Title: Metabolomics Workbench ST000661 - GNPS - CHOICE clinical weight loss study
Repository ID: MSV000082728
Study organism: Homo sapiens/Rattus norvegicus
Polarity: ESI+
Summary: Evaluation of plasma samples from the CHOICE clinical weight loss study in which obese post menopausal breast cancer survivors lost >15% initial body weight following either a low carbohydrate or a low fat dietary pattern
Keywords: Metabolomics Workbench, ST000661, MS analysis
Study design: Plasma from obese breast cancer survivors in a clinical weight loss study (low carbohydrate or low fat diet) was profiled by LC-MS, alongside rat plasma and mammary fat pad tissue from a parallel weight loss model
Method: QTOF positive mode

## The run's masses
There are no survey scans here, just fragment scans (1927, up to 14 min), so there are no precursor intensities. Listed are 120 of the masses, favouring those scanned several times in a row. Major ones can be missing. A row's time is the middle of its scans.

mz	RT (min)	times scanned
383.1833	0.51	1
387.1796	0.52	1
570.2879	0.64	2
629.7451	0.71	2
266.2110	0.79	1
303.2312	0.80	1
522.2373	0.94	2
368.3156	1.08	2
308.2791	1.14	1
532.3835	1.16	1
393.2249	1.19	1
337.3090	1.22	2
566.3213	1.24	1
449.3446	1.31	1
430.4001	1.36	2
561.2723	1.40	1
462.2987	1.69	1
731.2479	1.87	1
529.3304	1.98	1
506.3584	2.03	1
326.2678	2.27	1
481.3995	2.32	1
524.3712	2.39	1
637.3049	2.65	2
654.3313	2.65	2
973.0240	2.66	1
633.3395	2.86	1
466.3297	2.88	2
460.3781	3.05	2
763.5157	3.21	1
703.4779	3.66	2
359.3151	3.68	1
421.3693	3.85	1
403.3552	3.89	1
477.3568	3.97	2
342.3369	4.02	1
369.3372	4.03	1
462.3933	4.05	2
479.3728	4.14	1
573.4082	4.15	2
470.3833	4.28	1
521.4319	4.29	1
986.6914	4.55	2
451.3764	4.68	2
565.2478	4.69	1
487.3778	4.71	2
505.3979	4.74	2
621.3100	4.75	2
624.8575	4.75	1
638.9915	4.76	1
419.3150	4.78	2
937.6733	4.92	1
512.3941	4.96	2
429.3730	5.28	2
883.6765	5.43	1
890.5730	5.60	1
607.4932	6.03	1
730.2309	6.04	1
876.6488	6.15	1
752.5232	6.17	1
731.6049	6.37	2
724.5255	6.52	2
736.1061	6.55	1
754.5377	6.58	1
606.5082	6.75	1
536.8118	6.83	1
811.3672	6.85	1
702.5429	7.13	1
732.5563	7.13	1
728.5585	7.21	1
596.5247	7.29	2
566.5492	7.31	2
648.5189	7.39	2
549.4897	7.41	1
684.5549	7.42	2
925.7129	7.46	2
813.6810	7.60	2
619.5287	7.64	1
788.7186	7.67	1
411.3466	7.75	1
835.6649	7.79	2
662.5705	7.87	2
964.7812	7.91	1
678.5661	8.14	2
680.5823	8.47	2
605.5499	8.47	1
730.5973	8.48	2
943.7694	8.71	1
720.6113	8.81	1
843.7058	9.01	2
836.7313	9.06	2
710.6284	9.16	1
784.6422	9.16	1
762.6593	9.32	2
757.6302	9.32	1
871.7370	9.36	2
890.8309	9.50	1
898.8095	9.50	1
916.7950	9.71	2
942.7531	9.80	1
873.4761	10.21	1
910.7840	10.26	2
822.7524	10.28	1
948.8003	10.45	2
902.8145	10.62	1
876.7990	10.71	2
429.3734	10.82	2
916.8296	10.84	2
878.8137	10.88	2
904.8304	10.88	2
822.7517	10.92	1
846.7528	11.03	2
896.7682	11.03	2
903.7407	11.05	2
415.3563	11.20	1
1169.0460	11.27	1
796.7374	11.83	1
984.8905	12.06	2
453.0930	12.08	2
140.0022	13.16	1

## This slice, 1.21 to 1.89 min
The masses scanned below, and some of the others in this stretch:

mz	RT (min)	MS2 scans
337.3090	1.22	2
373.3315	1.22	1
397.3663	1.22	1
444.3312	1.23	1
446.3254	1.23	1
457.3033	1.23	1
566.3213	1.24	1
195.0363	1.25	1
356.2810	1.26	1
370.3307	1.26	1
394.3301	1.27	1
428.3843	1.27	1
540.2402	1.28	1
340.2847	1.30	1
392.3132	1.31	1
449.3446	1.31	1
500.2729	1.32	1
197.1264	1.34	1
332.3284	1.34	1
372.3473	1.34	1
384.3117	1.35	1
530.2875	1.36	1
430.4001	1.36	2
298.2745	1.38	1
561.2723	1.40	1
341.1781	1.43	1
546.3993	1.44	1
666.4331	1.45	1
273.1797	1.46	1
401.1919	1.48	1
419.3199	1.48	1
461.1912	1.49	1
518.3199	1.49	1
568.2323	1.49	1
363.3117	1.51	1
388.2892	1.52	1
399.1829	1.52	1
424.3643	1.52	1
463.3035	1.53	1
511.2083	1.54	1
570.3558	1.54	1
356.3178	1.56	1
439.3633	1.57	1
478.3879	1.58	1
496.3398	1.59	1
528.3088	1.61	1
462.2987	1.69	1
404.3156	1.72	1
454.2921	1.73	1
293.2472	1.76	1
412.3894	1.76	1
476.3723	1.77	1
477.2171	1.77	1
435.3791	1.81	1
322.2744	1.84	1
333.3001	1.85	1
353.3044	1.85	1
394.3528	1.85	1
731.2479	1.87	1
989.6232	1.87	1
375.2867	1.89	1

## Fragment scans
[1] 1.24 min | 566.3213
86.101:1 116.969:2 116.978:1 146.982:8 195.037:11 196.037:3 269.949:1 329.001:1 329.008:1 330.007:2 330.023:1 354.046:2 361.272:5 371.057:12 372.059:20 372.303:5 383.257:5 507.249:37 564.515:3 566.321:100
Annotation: C28H50NNaO7P+; most likely C28H50NO7P as [M+Na]+. No structure assigned. Estimated probability 0.95. Class: Glycerophospholipids.
Assigned peaks:
- 146.982 C2H5NaO4P+
- 507.249 C25H41NaO7P+ (loss of C3H9N)
- 566.321 precursor

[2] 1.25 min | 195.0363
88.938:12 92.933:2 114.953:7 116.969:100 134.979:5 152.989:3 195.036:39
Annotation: Reads as inorganic or metal-containing ion. Estimated probability 0.80.

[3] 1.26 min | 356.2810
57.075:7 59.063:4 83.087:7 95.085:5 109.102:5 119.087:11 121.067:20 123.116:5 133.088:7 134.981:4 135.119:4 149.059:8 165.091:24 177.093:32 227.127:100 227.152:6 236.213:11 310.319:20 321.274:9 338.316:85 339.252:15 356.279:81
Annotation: Ion formula probably C20H38NO4+. A better scan would help confirm this.

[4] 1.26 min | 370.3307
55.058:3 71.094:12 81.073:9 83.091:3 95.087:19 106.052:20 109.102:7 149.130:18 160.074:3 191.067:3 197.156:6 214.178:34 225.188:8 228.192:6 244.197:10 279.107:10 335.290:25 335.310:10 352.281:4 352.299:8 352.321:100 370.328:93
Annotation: Mass differences fit H2O to 352.321. Fragments with one fitting formula: 109.102 C8H13+.

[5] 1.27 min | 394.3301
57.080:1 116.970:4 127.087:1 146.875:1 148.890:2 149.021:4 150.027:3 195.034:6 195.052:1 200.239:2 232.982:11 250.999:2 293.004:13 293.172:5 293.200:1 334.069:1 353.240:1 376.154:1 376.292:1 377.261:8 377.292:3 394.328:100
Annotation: Ion formula probably C22H45NNaO3+. Another ion of the same compound would help confirm this.

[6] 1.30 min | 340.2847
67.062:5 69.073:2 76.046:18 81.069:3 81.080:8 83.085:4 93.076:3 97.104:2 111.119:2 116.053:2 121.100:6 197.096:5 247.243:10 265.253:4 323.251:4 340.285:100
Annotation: Ion formula probably C20H38NO3+.

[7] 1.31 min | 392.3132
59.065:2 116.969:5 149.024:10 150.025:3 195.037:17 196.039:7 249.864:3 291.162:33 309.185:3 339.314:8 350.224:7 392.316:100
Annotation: The ion is C22H43NNaO3+. Another ion of the same compound would help confirm this.

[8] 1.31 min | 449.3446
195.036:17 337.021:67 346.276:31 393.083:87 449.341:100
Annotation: Ion formula probably C27H46NO4+. What was isolated is the M+1 isotope of that ion.

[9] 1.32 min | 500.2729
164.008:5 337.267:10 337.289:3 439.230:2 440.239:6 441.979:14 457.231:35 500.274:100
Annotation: Lipid LPE 18:2 (C23H44NO7P, [M+Na]+); chains and positions are not fixed. Estimated probability 0.90.
Assigned peaks:
- 164.008 C2H8NNaO4P+
- 337.289 C18H42O3P+
- 457.231 C21H39NaO7P+ (loss of C2H5N)
- 500.274 precursor

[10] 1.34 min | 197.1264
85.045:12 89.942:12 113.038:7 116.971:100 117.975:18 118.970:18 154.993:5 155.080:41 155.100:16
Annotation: Mass differences fit C3H6 to 155.080.

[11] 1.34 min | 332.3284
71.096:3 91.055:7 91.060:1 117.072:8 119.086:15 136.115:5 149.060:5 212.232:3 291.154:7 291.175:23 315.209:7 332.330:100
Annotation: Fragments with one fitting formula: 119.086 C9H11+, 91.055 C7H7+. Commonly read as 91.055 (benzyl or tropylium), though other structures fit.

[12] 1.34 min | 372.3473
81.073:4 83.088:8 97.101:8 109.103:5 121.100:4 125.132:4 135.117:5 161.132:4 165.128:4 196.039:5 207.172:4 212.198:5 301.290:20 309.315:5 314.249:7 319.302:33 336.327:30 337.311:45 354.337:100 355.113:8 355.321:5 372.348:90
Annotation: C22H46NO3+; most likely C22H45NO3 as [M+H]+. No structure assigned. Estimated probability 0.88.
Assigned peaks:
- 97.101 C7H13+
- 121.100 C9H13+
- 135.117 C10H15+
- 165.128 C11H17O+
- 301.290 C22H37+
- 309.315 C21H41O+ (loss of CH5NO2)
- 319.302 C22H39O+ (loss of 2 H2O + NH3)
- 336.327 C22H42NO+ (loss of 2 H2O)
- 337.311 C22H41O2+ (loss of H2O + NH3)
- 354.337 C22H44NO2+ (loss of H2O)
- 355.321 C22H43O3+ (loss of NH3)
- 372.348 precursor

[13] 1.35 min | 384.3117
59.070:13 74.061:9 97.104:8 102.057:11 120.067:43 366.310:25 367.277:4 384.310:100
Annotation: Ion formula probably C22H42NO4+.

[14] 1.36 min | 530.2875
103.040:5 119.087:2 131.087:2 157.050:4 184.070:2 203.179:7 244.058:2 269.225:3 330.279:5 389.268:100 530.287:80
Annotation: The ion is C26H45NO8P+. Estimated probability 0.97.
Assigned peaks:
- 330.279 C22H36NO+
- 389.268 C24H37O4+
- 530.287 precursor

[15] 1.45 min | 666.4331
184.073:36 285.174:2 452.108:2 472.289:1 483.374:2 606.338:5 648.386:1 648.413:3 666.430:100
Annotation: Ranked ion formulas (unconfirmed): C33H65NO10P+, score 0.35.

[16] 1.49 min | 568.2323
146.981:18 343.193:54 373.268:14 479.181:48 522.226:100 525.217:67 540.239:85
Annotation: Mass differences fit CO to 540.239, CH2O2 to 522.226.

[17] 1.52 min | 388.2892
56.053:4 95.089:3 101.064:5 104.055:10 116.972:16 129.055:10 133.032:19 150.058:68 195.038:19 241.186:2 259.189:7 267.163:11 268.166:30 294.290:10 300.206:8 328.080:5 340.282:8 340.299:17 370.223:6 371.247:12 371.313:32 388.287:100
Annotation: Ion formula probably C21H42NO3S+. A better scan would help confirm this.

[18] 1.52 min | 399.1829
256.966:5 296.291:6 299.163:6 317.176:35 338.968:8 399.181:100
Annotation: Ranked ion formulas (unconfirmed): C20H31O6S+, score 0.22.

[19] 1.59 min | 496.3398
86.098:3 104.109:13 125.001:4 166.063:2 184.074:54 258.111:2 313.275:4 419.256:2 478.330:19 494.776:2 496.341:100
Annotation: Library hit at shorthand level: LPC 16:0 | C24H50NO7P | [M+H]+. The spectrum gives chain length, not branching or attachment site.
Assigned peaks:
- 125.001 C2H6O4P+
- 166.063 C5H13NO3P+
- 184.074 C5H15NO4P+
- 258.111 C8H21NO6P+
- 313.275 C19H37O3+
- 419.256 C21H40O6P+
- 478.330 C24H49NO6P+ (loss of H2O)
- 496.341 precursor

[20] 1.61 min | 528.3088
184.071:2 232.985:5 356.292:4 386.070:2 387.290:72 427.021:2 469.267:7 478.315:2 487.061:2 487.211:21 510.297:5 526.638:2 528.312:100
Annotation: Level 3: LPE 22:5 | C27H46NO7P | [M+H]+.
Assigned peaks:
- 232.985 C7H6O7P+
- 387.290 C25H39O3+
- 510.297 C27H45NO6P+ (loss of H2O)
- 528.312 precursor

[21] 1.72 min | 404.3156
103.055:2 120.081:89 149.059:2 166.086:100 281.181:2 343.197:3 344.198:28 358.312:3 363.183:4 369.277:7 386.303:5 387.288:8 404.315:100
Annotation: C25H41NO3, seen as [M+H]+. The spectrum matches Phe-C16:0, CCCCCCCCCCCCCCCC(=O)NC(Cc1ccccc1)C(=O)O (MSI level 2). The isomer FA 16:0 amide of phenylalanine fits about as well.
Assigned peaks:
- 103.055 C8H7+
- 120.081 C8H10N+
- 149.059 C9H9O2+
- 166.086 C9H12NO2+
- 404.315 precursor

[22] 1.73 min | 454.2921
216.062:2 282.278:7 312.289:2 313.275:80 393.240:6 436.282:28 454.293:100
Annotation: Level 3: LPE 16:0 | C21H44NO7P | [M+H]+.
Assigned peaks:
- 282.278 C18H36NO+
- 313.275 C19H37O3+
- 393.240 C19H38O6P+ (loss of C2H7NO)
- 436.282 C21H43NO6P+ (loss of H2O)
- 454.293 precursor

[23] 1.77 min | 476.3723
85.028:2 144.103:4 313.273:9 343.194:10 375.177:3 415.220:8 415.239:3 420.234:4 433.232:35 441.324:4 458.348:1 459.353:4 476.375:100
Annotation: Fragments with one fitting formula: 144.103 C7H14NO2+, 85.028 C4H5O2+.

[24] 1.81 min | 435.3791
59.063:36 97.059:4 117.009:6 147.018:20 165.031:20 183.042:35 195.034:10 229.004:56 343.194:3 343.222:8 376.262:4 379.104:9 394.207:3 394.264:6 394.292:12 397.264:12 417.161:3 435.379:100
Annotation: The ion is C23H51N2O5+. Another ion of the same compound would help confirm this.

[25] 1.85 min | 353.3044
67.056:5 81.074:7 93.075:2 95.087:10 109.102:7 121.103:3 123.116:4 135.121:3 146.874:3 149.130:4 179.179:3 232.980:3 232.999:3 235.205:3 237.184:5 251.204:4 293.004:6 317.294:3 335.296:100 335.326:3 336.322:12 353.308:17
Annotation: The ion is C22H41O3+. Another ion of the same compound would help confirm this. Estimated probability 0.94.
Assigned peaks:
- 109.102 C8H13+
- 335.296 C22H39O2+ (loss of H2O)
- 353.308 precursor

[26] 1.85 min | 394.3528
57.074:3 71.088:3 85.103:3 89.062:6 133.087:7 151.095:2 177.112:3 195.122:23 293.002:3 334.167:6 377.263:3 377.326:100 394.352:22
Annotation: C21H48NO5+; most likely C21H44O5 as [M+NH4]+. No structure assigned. Estimated probability 0.97.
Ranked candidates for C21H44O5 [M+NH4]+:
- 0.46 2-[2-[2-(2-tridecoxyethoxy)ethoxy]ethoxy]ethanol, CCCCCCCCCCCCCOCCOCCOCCOCCO
- 0.08 2-[2-[2-[2-(11-methyldodecoxy)ethoxy]ethoxy]ethoxy]ethanol, CC(C)CCCCCCCCCCOCCOCCOCCOCCO
- 0.46 not listed
Assigned peaks:
- 195.122 C8H19O5+
- 377.326 C21H45O5+ (loss of NH3)
- 394.352 precursor

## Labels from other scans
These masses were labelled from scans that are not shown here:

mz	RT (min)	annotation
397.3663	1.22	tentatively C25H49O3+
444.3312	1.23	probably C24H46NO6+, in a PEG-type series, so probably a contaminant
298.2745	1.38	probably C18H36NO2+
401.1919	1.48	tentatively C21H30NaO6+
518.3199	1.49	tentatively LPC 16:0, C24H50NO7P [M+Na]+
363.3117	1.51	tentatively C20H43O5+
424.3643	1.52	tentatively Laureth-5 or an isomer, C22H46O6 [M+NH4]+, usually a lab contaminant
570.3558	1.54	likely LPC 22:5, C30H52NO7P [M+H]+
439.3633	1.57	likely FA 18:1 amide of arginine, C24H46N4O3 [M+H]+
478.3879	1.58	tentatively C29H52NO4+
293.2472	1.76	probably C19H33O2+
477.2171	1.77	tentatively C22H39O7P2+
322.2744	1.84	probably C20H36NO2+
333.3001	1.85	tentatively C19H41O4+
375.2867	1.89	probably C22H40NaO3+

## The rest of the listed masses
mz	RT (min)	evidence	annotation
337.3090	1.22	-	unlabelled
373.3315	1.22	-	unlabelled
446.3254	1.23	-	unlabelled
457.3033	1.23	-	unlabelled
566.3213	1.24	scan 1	probably C28H50NO7P [M+Na]+
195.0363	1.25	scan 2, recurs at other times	probably an inorganic or metal-containing ion (perhaps background, or a peak's tail)
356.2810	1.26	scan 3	tentatively C20H38NO4+, in a PEG-type series, so probably a contaminant
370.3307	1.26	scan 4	unlabelled
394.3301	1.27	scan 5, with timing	probably [M+Na]+ of the molecule that gives 372.3473 (C22H45NO3)
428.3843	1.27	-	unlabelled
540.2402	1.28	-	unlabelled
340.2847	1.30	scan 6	tentatively C20H38NO3+
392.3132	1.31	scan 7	probably C22H43NNaO3+
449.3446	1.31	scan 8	perhaps an isotope peak of C27H46NO4+
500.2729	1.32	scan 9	LPE 18:2, C23H44NO7P [M+Na]+
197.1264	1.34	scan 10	unlabelled
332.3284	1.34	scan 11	unlabelled
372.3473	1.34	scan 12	probably C22H45NO3 [M+H]+
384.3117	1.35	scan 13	tentatively C22H42NO4+
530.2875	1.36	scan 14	C26H45NO8P+
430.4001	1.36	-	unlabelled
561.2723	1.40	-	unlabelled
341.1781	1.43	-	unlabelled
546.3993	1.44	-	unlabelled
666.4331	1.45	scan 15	unlabelled
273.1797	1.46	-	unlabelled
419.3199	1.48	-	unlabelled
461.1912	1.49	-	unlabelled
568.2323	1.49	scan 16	unlabelled
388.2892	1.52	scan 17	tentatively C21H42NO3S+
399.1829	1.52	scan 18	unlabelled
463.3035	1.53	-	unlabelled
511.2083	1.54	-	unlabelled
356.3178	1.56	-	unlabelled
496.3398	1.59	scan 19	putatively LPC 16:0, C24H50NO7P [M+H]+
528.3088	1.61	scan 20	LPE 22:5, C27H46NO7P [M+H]+
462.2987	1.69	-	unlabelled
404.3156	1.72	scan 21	putatively Phe-C16:0 or an isomer, C25H41NO3 [M+H]+
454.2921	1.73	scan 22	LPE 16:0, C21H44NO7P [M+H]+
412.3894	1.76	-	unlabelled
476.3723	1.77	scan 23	unlabelled
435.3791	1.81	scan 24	probably C23H51N2O5+
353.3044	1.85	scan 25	probably C22H41O3+
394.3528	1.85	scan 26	probably C21H44O5 [M+NH4]+
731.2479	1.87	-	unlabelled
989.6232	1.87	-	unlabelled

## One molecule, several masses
- At 1.34 min, 2 masses probably come from one molecule, C22H45NO3: 372.3473 [M+H]+ and 394.3301 [M+Na]+.